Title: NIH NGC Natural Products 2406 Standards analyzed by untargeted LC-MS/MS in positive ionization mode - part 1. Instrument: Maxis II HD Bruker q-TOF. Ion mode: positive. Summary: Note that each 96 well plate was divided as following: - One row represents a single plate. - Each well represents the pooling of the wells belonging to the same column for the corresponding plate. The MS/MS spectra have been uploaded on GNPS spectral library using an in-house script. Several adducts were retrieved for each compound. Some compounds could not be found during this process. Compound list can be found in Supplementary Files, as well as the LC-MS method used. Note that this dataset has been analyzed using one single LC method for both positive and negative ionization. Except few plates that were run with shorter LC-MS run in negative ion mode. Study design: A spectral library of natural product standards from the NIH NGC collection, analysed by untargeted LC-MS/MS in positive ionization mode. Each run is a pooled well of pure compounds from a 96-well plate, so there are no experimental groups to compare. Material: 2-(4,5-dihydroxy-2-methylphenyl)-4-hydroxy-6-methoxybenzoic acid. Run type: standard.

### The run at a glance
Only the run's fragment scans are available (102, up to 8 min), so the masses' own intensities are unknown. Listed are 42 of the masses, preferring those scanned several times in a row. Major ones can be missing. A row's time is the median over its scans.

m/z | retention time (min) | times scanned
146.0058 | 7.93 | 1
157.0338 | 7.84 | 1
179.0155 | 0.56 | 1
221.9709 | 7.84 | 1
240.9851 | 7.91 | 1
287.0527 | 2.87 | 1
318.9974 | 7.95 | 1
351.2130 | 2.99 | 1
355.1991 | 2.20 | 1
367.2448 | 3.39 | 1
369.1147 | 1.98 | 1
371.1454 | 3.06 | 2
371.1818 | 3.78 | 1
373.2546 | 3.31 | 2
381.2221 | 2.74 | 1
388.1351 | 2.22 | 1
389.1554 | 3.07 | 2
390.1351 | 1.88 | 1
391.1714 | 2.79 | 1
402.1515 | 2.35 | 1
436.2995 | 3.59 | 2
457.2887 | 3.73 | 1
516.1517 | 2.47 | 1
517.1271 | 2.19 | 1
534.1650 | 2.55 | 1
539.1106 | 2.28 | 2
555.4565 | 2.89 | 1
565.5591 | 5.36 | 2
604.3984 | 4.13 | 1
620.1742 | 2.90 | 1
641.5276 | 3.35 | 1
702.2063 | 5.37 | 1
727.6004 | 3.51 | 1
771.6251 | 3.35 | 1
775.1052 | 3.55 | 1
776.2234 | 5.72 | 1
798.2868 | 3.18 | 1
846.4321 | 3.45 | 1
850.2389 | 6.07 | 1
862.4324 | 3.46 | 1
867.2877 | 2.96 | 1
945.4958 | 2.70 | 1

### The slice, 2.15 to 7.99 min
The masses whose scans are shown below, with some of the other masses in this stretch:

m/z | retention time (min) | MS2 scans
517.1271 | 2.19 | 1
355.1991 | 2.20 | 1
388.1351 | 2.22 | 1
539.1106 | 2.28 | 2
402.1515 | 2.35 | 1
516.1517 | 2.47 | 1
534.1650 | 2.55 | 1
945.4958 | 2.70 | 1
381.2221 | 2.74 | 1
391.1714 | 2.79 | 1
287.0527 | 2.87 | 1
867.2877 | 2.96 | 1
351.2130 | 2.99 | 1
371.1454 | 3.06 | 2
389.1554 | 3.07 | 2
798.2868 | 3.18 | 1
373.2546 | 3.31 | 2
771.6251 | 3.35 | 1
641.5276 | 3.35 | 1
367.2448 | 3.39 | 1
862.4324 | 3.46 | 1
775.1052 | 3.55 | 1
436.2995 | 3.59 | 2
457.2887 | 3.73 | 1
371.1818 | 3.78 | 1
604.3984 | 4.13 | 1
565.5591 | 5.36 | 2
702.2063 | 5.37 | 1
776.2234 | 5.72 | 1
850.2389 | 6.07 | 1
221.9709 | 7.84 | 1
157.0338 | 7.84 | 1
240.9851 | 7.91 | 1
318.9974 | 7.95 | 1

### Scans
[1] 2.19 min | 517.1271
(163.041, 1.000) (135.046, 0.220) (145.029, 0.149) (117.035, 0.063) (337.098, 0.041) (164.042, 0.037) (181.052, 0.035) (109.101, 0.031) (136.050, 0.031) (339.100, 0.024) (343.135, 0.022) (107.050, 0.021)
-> Assigned product ions: 163.041 C9H7O3+, 145.029 C9H5O2+, 117.035 C8H5O+. Isochlorogenic acid A, O=C(C=Cc1ccc(O)c(O)c1)OC1CC(O)(C(=O)O)CC(OC(=O)C=Cc2ccc(O)c(O)c2)C1O or a close isomer (C25H24O12, [M+H]+). Class: Organooxygen compounds.
Chance of each structure for C25H24O12 [M+H]+:
Isochlorogenic acid A, O=C(C=Cc1ccc(O)c(O)c1)OC1CC(O)(C(=O)O)CC(OC(=O)C=Cc2ccc(O)c(O)c2)C1O 0.41
3,4-di-O-caffeoylquinic acid, O=C(C=Cc1ccc(O)c(O)c1)OC1CC(O)(C(=O)O)CC(O)C1OC(=O)C=Cc1ccc(O)c(O)c1 0.17
Cynarin, O=C(C=Cc1ccc(O)c(O)c1)OC1CC(OC(=O)C=Cc2ccc(O)c(O)c2)(C(=O)O)CC(O)C1O 0.13
1,4-Dicaffeoylquinic acid, O=C(C=Cc1ccc(O)c(O)c1)OC1C(O)CC(OC(=O)C=Cc2ccc(O)c(O)c2)(C(=O)O)CC1O 0.06
none of these 0.23

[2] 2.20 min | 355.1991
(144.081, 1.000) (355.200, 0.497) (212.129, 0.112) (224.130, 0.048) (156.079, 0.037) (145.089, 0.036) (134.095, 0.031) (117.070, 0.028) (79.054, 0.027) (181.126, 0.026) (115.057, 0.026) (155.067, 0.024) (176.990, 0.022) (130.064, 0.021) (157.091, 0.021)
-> Peaks explained: 224.130 C12H18NO3+, 212.129 C11H18NO3+, 144.081 C10H10N+. Composition C21H27N2O3+; not identified further.

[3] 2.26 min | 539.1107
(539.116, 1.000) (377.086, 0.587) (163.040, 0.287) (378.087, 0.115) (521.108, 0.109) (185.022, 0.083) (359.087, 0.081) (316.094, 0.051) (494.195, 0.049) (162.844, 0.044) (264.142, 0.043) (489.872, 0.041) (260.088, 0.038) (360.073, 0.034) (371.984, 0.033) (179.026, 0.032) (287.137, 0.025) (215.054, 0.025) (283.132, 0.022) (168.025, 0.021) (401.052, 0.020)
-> Peaks explained: 521.108 C25H22NaO11+, 163.040 C9H7O3+. Tentatively Isochlorogenic acid A, O=C(C=Cc1ccc(O)c(O)c1)OC1CC(O)(C(=O)O)CC(OC(=O)C=Cc2ccc(O)c(O)c2)C1O (C25H24O12, [M+Na]+).
Chance of each structure for C25H24O12 [M+Na]+:
Isochlorogenic acid A, O=C(C=Cc1ccc(O)c(O)c1)OC1CC(O)(C(=O)O)CC(OC(=O)C=Cc2ccc(O)c(O)c2)C1O 0.57
3,4-di-O-caffeoylquinic acid, O=C(C=Cc1ccc(O)c(O)c1)OC1CC(O)(C(=O)O)CC(O)C1OC(=O)C=Cc1ccc(O)c(O)c1 0.08
O=C(C=Cc1cc(O)cc(O)c1)OC1CC(O)(C(=O)O)CC(OC(=O)C=Cc2ccc(O)c(O)c2)C1O 0.05
Cynarin, O=C(C=Cc1ccc(O)c(O)c1)OC1CC(OC(=O)C=Cc2ccc(O)c(O)c2)(C(=O)O)CC(O)C1O 0.05
1,4-Dicaffeoylquinic acid, O=C(C=Cc1ccc(O)c(O)c1)OC1C(O)CC(OC(=O)C=Cc2ccc(O)c(O)c2)(C(=O)O)CC1O 0.04
none of these 0.21

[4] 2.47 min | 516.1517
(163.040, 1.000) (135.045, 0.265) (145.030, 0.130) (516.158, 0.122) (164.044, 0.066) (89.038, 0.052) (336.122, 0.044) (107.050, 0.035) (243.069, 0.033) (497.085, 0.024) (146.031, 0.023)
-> Peaks explained: 163.040 C9H7O3+, 135.045 C8H7O2+. Composition C25H26NO11+; not identified further.

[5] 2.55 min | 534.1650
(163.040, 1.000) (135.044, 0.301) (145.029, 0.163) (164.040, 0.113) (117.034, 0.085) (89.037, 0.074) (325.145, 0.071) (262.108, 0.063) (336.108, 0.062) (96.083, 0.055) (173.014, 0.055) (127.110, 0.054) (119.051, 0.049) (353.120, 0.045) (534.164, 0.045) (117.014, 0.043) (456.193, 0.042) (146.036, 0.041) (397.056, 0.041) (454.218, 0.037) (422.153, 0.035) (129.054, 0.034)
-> Assigned ions: 163.040 C9H7O3+, 145.029 C9H5O2+, 135.044 C8H7O2+. Composition C25H28NO12+; not identified further.
Chance of each structure for C25H24O12 [M+NH4]+:
O=C(C=Cc1ccc(O)c(O)c1)OC1CC(O)(C(=O)O)CC(O)C1OC(=O)C=Cc1cc(O)cc(O)c1 0.10
Isochlorogenic acid A, O=C(C=Cc1ccc(O)c(O)c1)OC1CC(O)(C(=O)O)CC(OC(=O)C=Cc2ccc(O)c(O)c2)C1O 0.08
Cynarin, O=C(C=Cc1ccc(O)c(O)c1)OC1CC(OC(=O)C=Cc2ccc(O)c(O)c2)(C(=O)O)CC(O)C1O 0.05
3,4-di-O-caffeoylquinic acid, O=C(C=Cc1ccc(O)c(O)c1)OC1CC(O)(C(=O)O)CC(O)C1OC(=O)C=Cc1ccc(O)c(O)c1 0.04
O=COC1(O)CC(OC(=O)C=Cc2ccc(O)c(O)c2)C(O)C(OC(=O)C=Cc2ccc(O)c(O)c2)C1 0.04
none of these 0.69

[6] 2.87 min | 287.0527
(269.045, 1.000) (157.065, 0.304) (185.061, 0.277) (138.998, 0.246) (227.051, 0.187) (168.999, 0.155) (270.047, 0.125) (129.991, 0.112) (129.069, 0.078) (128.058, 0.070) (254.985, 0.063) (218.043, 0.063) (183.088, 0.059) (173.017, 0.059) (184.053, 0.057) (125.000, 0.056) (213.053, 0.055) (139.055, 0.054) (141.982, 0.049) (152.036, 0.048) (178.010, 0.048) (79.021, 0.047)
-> Fragment formulas: 269.045 C15H9O5+, 157.065 C11H9O+. Composition C15H11O6+; not identified further.

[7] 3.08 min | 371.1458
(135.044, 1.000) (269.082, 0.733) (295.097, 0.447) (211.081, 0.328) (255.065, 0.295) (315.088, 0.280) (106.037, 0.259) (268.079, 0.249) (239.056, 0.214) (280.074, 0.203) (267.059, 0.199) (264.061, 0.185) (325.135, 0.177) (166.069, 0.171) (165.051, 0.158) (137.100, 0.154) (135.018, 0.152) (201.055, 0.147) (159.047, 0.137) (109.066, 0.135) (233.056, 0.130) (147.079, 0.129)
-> Ion C21H23O6+, likely [M+H]+ of C21H22O6; structure open. A better scan would help confirm this.

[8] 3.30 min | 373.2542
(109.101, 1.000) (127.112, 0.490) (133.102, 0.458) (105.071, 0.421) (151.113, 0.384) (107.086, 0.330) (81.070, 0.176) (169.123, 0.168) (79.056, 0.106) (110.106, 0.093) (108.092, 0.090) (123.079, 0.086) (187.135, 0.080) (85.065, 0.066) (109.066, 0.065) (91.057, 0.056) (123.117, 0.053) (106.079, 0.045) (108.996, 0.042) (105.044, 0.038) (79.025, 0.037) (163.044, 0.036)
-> Assigned ions: 133.102 C10H13+, 127.112 C8H15O+, 109.101 C8H13+, 105.071 C8H9+. Composition C20H37O6+; not identified further.
Chance of each structure:
verbalactone, CCCCCC1CC(O)CC(=O)OC(CCCCC)CC(O)CC(=O)O1 as [M+H]+ 0.09
4-Hydroxy-10-methyl-2-oxecanone, CC1CCCCCC(O)CC(=O)O1 as [2M+H]+ 0.04
4-hydroxy-6-(3-methylbutyl)oxan-2-one, CC(C)CCC1CC(O)CC(=O)O1 as [2M+H]+ 0.04
4-hydroxy-6-pentyloxan-2-one, CCCCCC1CC(O)CC(=O)O1 as [2M+H]+ 0.03
none of these 0.80

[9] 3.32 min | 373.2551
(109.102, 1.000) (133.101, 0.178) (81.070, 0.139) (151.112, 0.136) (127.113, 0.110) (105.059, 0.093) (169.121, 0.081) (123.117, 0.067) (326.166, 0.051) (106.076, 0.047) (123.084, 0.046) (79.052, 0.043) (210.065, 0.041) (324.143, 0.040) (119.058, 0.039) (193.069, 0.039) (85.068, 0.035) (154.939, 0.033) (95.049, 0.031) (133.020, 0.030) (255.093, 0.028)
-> Composition C20H37O6+; not identified further. A better scan would help confirm this.
Chance of each structure:
verbalactone, CCCCCC1CC(O)CC(=O)OC(CCCCC)CC(O)CC(=O)O1 as [M+H]+ 0.08
4-Hydroxy-10-methyl-2-oxecanone, CC1CCCCCC(O)CC(=O)O1 as [2M+H]+ 0.04
4-hydroxy-6-(3-methylbutyl)oxan-2-one, CC(C)CCC1CC(O)CC(=O)O1 as [2M+H]+ 0.03
4-hydroxy-6-pentyloxan-2-one, CCCCCC1CC(O)CC(=O)O1 as [2M+H]+ 0.03
none of these 0.82

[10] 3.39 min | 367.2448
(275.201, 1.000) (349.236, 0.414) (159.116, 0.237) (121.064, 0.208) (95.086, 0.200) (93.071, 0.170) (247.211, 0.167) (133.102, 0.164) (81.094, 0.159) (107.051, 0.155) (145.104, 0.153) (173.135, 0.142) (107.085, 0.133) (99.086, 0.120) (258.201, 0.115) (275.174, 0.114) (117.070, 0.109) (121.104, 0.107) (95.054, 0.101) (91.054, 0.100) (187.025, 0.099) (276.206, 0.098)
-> Assigned ions: 349.236 C21H33O4+, 275.201 C18H27O2+, 159.116 C12H15+. Ion formula probably C21H35O5+.
Chance of each structure for C21H34O5 [M+H]+:
Cortolone, CC12CCC(O)CC1CCC1C2C(=O)CC2(C)C1CCC2(O)C(O)CO 0.07
CCC=CCC1C(=O)C=CC1CCCCCCCC(=O)OCC(O)CO 0.04
none of these 0.89

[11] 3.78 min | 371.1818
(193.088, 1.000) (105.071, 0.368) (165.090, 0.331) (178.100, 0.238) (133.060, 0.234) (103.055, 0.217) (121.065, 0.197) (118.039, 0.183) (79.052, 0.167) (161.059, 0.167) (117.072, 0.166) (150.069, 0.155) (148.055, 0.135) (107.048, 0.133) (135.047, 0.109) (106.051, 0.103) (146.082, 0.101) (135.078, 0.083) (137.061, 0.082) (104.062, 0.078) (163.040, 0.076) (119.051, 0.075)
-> Ion formula probably C22H27O5+.

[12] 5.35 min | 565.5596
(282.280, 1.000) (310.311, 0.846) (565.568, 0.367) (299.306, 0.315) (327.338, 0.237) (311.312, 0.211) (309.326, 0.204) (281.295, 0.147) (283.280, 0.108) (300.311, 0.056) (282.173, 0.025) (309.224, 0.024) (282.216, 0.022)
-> Assigned ions: 327.338 C20H43N2O+, 310.311 C20H40NO+, 299.306 C18H39N2O+, 282.280 C18H36NO+. Likely N-[2-(hexadecanoylamino)ethyl]octadecanamide, CCCCCCCCCCCCCCCCCC(=O)NCCNC(=O)CCCCCCCCCCCCCCC or a close isomer (C36H72N2O2, [M+H]+). Class: Fatty Acyls.

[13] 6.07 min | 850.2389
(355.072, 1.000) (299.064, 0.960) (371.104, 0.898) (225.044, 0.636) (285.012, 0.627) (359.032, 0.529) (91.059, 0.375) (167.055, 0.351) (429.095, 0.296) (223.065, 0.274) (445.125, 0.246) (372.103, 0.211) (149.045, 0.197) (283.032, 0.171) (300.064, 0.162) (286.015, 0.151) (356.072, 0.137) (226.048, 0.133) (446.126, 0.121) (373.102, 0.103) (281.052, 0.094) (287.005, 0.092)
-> Likely siloxane background ion.

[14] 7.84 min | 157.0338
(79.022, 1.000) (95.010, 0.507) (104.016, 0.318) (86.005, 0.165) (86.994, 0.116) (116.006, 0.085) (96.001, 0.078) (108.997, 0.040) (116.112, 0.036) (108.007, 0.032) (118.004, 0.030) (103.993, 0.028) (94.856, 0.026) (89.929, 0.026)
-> Ion formula probably C4H13O2S2+. A better scan would help confirm this.

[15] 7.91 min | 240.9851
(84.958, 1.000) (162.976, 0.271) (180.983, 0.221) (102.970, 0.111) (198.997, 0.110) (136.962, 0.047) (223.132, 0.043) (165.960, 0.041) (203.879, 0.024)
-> Likely inorganic or metal-containing ion.

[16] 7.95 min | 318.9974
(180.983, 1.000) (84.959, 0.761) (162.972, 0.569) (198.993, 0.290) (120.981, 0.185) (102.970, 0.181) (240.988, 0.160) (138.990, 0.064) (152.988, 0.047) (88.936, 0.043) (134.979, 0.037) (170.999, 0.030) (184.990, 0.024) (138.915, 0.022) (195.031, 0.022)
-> Likely inorganic or metal-containing ion.

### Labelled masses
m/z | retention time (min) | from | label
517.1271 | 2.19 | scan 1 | Isochlorogenic acid A or an isomer, C25H24O12 [M+H]+
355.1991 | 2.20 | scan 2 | C21H27N2O3+
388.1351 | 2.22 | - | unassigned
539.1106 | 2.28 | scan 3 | tentatively Isochlorogenic acid A, C25H24O12 [M+Na]+
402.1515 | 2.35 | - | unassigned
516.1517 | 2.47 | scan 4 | C25H26NO11+
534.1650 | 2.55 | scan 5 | C25H28NO12+
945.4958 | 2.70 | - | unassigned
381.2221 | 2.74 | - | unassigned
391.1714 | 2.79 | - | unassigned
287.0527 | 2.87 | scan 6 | C15H11O6+
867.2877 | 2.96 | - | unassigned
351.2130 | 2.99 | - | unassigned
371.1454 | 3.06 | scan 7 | probably C21H22O6 [M+H]+
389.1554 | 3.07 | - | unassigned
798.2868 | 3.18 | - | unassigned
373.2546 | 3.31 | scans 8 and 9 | C20H37O6+
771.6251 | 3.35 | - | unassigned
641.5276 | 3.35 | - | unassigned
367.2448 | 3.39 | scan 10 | tentatively C21H35O5+
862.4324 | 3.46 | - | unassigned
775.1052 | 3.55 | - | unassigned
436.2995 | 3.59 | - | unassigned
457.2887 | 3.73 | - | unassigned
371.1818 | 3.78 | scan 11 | tentatively C22H27O5+
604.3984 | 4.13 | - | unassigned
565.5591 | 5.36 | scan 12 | likely N-[2-(hexadecanoylamino)ethyl]octadecanamide or an isomer, C36H72N2O2 [M+H]+, usually a lab contaminant
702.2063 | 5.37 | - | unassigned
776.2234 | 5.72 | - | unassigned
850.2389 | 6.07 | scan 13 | probably a siloxane background ion
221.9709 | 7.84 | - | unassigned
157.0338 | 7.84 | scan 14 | tentatively C4H13O2S2+
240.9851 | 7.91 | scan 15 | probably an inorganic or metal-containing ion
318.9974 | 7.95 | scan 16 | probably an inorganic or metal-containing ion